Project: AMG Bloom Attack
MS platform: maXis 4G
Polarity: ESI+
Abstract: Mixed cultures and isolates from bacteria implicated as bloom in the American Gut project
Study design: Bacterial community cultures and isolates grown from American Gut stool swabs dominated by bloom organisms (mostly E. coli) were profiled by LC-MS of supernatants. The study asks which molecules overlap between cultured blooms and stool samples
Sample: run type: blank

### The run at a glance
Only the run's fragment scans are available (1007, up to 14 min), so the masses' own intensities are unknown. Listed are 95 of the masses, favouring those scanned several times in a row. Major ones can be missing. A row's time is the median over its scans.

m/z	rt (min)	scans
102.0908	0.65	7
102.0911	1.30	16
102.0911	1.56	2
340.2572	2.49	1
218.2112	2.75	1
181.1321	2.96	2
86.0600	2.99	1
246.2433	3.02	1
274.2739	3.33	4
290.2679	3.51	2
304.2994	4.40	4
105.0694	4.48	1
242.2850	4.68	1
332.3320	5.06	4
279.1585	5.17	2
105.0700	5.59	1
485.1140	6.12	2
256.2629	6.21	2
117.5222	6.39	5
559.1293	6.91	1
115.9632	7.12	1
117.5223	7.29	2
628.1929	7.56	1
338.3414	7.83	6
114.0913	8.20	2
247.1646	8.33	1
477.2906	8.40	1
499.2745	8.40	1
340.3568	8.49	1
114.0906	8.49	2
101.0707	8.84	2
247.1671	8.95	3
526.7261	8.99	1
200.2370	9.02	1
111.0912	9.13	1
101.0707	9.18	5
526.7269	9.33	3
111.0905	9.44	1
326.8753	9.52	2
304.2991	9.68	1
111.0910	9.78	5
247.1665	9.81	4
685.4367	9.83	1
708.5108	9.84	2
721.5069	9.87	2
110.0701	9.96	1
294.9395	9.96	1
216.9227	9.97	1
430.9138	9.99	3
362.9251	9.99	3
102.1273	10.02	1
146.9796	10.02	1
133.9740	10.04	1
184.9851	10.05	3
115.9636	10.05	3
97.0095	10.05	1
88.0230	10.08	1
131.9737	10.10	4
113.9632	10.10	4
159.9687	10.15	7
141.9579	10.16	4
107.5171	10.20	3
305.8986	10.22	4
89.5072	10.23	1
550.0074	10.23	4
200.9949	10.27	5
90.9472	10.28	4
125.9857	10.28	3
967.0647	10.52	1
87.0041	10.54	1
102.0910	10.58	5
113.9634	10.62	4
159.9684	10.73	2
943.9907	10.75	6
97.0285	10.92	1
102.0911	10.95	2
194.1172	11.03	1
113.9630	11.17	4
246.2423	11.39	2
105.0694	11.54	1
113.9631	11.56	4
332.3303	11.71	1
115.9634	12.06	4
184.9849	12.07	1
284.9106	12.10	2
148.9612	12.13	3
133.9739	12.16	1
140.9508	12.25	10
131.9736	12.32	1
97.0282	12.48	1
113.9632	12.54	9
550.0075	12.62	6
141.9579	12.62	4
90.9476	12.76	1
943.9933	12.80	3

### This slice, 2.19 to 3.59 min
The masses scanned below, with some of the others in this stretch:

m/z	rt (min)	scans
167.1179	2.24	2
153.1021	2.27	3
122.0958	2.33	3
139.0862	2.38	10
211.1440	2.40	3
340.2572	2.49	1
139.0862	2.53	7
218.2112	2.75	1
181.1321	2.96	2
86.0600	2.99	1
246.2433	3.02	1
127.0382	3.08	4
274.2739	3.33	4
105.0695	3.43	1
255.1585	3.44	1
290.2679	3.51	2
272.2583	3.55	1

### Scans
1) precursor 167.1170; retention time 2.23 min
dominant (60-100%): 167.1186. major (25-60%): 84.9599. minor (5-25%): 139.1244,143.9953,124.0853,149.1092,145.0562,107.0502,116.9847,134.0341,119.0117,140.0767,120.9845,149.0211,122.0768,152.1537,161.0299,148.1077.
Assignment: Tentative composition C9H15N2O+. This scan alone may not settle the call.

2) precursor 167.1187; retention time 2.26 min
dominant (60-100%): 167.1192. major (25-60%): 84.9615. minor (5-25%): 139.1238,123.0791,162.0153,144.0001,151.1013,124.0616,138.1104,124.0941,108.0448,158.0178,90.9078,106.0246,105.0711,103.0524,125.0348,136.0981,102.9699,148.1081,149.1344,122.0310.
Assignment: The ion is C9H15N2O+. This scan alone may not settle the call.

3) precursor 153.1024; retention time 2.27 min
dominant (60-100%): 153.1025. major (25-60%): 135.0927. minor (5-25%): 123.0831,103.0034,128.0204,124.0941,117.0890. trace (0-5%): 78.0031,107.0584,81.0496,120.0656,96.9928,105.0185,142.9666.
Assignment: Tentative composition C8H13N2O+.
Peaks:
153.1025 C8H13N2O+ precursor
135.0927 C8H11N2+ (H2O lost)
Possible structures for C8H12N2O [M+H]+ (probability):
2-ethyl-1,4,5,6-tetrahydrocyclopenta[d]imidazol-4-ol, CCc1nc2c([nH]1)CCC2O 9%
CC1Cc2cc(CO)nn2C1 7%
CCc1nc(C)cnc1CO (in silico) 4%
not listed 80%

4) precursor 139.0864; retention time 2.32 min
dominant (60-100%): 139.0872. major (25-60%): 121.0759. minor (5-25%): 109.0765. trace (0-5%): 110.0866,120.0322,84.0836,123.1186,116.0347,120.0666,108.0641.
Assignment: Ion C7H11N2O+, likely [M+H]+ of C7H10N2O; structure open.
Peaks:
139.0872 C7H11N2O+ precursor
121.0759 C7H9N2+ (H2O lost)
109.0765 C6H9N2+ (CH2O lost)
Possible structures for C7H10N2O [M+H]+ (probability):
2-(3-methylpyrazin-2-yl)ethanol, Cc1nccnc1CCO 23%
2-(6-methylpyrazin-2-yl)ethanol, Cc1cncc(CCO)n1 21%
2-(5-methylpyrazin-2-yl)ethanol, Cc1cnc(CCO)cn1 5%
3-(2-methyl-1H-imidazol-5-yl)prop-2-en-1-ol, Cc1ncc(C=CCO)[nH]1 3%
not listed 48%

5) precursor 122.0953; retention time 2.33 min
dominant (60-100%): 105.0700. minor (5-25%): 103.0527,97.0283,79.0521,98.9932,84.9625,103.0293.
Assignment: Ranked ion formulas (unconfirmed): C8H12N+, score 0.42.

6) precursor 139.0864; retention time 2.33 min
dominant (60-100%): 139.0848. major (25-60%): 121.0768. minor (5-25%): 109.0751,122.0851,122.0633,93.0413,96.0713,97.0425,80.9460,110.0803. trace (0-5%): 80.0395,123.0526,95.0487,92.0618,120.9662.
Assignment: Ion C7H11N2O+, likely [M+H]+ of C7H10N2O; structure open. This scan alone may not settle the call.
Peaks:
139.0848 C7H11N2O+ precursor
121.0768 C7H9N2+ (H2O lost)
109.0751 C6H9N2+ (CH2O lost)
95.0487 C6H7O+ (CH4N2 lost)

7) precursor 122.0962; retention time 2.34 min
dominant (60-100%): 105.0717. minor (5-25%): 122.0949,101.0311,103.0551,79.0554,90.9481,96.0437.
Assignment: Tentative composition C8H12N+. This scan alone may not settle the call.

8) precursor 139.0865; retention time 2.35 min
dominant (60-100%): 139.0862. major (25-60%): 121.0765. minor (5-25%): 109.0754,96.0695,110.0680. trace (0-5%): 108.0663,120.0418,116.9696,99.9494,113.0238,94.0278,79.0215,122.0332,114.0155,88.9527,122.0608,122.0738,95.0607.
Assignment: Ion C7H11N2O+, likely [M+H]+ of C7H10N2O; structure open.
Peaks:
139.0862 C7H11N2O+ precursor
122.0608 C7H8NO+ (NH3 lost)
121.0765 C7H9N2+ (H2O lost)
109.0754 C6H9N2+ (CH2O lost)
94.0278 C5H4NO+ (C2H7N lost)
Possible structures for C7H10N2O [M+H]+ (probability):
2-(3-methylpyrazin-2-yl)ethanol, Cc1nccnc1CCO 22%
2-(6-methylpyrazin-2-yl)ethanol, Cc1cncc(CCO)n1 21%
2-(5-methylpyrazin-2-yl)ethanol, Cc1cnc(CCO)cn1 5%
3-(2-methyl-1H-imidazol-5-yl)prop-2-en-1-ol, Cc1ncc(C=CCO)[nH]1 3%
not listed 49%

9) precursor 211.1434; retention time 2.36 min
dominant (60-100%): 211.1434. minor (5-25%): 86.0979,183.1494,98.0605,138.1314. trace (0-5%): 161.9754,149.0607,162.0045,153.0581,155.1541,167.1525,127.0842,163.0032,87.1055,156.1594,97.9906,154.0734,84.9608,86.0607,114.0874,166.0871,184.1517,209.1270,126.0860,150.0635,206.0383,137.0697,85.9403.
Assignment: [M+H]+ of C11H18N2O2; a weak lead is Cyclo(proline-leucine), CC(C)CC1NC(=O)C2CCCN2C1=O or something close to it.

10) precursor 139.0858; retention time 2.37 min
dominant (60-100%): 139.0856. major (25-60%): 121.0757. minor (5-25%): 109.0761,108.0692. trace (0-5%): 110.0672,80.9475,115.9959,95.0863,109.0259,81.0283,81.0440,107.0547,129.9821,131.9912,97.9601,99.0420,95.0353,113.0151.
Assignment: Ion C7H11N2O+, likely [M+H]+ of C7H10N2O; structure open.
Peaks:
139.0856 C7H11N2O+ precursor
121.0757 C7H9N2+ (H2O lost)
109.0761 C6H9N2+ (CH2O lost)
81.0440 C4H5N2+ (C3H6O lost)
Possible structures for C7H10N2O [M+H]+ (probability):
2-(6-methylpyrazin-2-yl)ethanol, Cc1cncc(CCO)n1 3%
(5-cyclopropyl-1H-imidazol-2-yl)methanol, OCc1ncc(C2CC2)[nH]1 3%
3-(1H-imidazol-2-yl)but-3-en-1-ol, C=C(CCO)c1ncc[nH]1 3%
2-(2-methylidene-1H-pyrazin-3-yl)ethanol, C=C1NC=CN=C1CCO 3%
3-(2-methyl-1H-imidazol-5-yl)prop-2-en-1-ol, Cc1ncc(C=CCO)[nH]1 3%
not listed 85%

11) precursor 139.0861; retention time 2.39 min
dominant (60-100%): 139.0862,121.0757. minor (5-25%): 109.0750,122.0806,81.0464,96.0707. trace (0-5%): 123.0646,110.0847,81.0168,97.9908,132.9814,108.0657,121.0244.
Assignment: Ion C7H11N2O+, likely [M+H]+ of C7H10N2O; structure open. This scan alone may not settle the call.
Peaks:
139.0862 C7H11N2O+ precursor
121.0757 C7H9N2+ (H2O lost)
109.0750 C6H9N2+ (CH2O lost)
Possible structures for C7H10N2O [M+H]+ (probability):
2-(6-methylpyrazin-2-yl)ethanol, Cc1cncc(CCO)n1 5%
(5-cyclopropyl-1H-imidazol-2-yl)methanol, OCc1ncc(C2CC2)[nH]1 4%
3-(1H-imidazol-2-yl)but-3-en-1-ol, C=C(CCO)c1ncc[nH]1 3%
2-(2-methylidene-1H-pyrazin-3-yl)ethanol, C=C1NC=CN=C1CCO 3%
3-(2-methyl-1H-imidazol-5-yl)prop-2-en-1-ol, Cc1ncc(C=CCO)[nH]1 3%
not listed 82%

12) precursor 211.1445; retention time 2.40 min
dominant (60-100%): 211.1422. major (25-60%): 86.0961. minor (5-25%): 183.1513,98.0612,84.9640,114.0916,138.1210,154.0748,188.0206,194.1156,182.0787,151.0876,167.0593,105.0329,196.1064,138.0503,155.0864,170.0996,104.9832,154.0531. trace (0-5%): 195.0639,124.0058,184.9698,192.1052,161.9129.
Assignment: [M+H]+ of C11H18N2O2; a weak lead is Cyclo(proline-leucine), CC(C)CC1NC(=O)C2CCCN2C1=O or something close to it.

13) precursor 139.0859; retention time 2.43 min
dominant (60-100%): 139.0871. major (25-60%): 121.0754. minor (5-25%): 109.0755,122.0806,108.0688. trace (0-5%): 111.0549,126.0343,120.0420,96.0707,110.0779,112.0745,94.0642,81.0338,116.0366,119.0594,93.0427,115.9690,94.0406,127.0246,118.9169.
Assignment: Ion C7H11N2O+, likely [M+H]+ of C7H10N2O; structure open.
Peaks:
139.0871 C7H11N2O+ precursor
121.0754 C7H9N2+ (H2O lost)
112.0745 C6H10NO+ (HCN lost)
111.0549 C5H7N2O+ (C2H4 lost)
109.0755 C6H9N2+ (CH2O lost)
94.0642 C6H8N+ (CH3NO lost)
81.0338 C5H5O+ (C2H6N2 lost)
Possible structures for C7H10N2O [M+H]+ (probability):
2-(3-methylpyrazin-2-yl)ethanol, Cc1nccnc1CCO 23%
2-(6-methylpyrazin-2-yl)ethanol, Cc1cncc(CCO)n1 21%
2-(5-methylpyrazin-2-yl)ethanol, Cc1cnc(CCO)cn1 5%
3-(2-methyl-1H-imidazol-5-yl)prop-2-en-1-ol, Cc1ncc(C=CCO)[nH]1 3%
not listed 48%

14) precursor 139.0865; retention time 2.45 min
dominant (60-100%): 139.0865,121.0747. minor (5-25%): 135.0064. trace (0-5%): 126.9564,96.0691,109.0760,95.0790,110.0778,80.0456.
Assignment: Tentative composition C7H11N2O+.
Peaks:
139.0865 C7H11N2O+ precursor
121.0747 C7H9N2+ (H2O lost)
109.0760 C6H9N2+ (CH2O lost)

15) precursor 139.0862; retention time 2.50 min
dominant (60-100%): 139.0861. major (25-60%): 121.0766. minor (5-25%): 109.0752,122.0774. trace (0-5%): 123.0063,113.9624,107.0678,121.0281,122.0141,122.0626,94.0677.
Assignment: Ion C7H11N2O+, likely [M+H]+ of C7H10N2O; structure open. This scan alone may not settle the call.
Peaks:
139.0861 C7H11N2O+ precursor
121.0766 C7H9N2+ (H2O lost)
109.0752 C6H9N2+ (CH2O lost)

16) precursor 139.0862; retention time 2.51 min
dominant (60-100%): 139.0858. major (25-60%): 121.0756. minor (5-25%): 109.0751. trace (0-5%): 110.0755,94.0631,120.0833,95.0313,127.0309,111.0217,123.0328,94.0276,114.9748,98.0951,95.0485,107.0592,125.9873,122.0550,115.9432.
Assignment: Ion C7H11N2O+, likely [M+H]+ of C7H10N2O; structure open. This scan alone may not settle the call.
Peaks:
139.0858 C7H11N2O+ precursor
121.0756 C7H9N2+ (H2O lost)
109.0751 C6H9N2+ (CH2O lost)
107.0592 C6H7N2+ (CH4O lost)
95.0485 C6H7O+ (CH4N2 lost)
94.0276 C5H4NO+ (C2H7N lost)

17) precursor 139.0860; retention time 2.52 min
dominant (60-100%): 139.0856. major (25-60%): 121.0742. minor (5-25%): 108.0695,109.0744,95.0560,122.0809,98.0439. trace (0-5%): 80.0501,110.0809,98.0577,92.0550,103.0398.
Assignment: Ion C7H11N2O+, likely [M+H]+ of C7H10N2O; structure open.
Peaks:
139.0856 C7H11N2O+ precursor
121.0742 C7H9N2+ (H2O lost)
109.0744 C6H9N2+ (CH2O lost)
80.0501 C5H6N+ (C2H5NO lost)
Possible structures for C7H10N2O [M+H]+ (probability):
2-(3-methylpyrazin-2-yl)ethanol, Cc1nccnc1CCO 22%
2-(6-methylpyrazin-2-yl)ethanol, Cc1cncc(CCO)n1 21%
2-(5-methylpyrazin-2-yl)ethanol, Cc1cnc(CCO)cn1 5%
3-(2-methyl-1H-imidazol-5-yl)prop-2-en-1-ol, Cc1ncc(C=CCO)[nH]1 3%
not listed 49%

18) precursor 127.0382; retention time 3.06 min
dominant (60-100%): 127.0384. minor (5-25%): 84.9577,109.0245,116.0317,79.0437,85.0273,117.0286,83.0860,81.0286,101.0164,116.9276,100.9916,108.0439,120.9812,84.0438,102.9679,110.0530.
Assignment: The ion is C6H7O3+. This scan alone may not settle the call.

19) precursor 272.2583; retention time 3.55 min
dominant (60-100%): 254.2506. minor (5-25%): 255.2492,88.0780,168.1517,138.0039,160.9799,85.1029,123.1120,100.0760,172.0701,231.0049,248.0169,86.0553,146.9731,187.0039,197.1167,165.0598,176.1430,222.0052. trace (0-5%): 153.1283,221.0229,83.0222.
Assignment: Tentative composition C16H34NO2+.

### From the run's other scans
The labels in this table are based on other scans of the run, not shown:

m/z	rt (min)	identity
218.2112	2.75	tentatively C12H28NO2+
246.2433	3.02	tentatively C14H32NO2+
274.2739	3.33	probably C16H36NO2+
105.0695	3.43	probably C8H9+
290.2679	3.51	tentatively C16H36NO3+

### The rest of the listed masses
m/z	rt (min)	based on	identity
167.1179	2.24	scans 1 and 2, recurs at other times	tentatively C9H15N2O+ (perhaps background, or a peak's tail)
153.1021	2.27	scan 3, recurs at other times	tentatively C8H13N2O+ (perhaps background, or a peak's tail)
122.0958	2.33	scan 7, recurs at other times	tentatively C8H12N+ (perhaps background, or a peak's tail)
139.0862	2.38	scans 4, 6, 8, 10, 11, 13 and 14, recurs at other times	probably C7H10N2O [M+H]+ (perhaps background, or a peak's tail)
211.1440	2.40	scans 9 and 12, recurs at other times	tentatively Cyclo(proline-leucine) or an isomer, C11H18N2O2 [M+H]+ (perhaps background, or a peak's tail)
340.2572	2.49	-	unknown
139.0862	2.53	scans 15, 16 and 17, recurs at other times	probably C7H10N2O [M+H]+ (perhaps background, or a peak's tail)
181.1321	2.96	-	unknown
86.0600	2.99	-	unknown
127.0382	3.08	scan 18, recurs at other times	probably C6H7O3+ (perhaps background, or a peak's tail)
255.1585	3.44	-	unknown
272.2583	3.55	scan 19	tentatively C16H34NO2+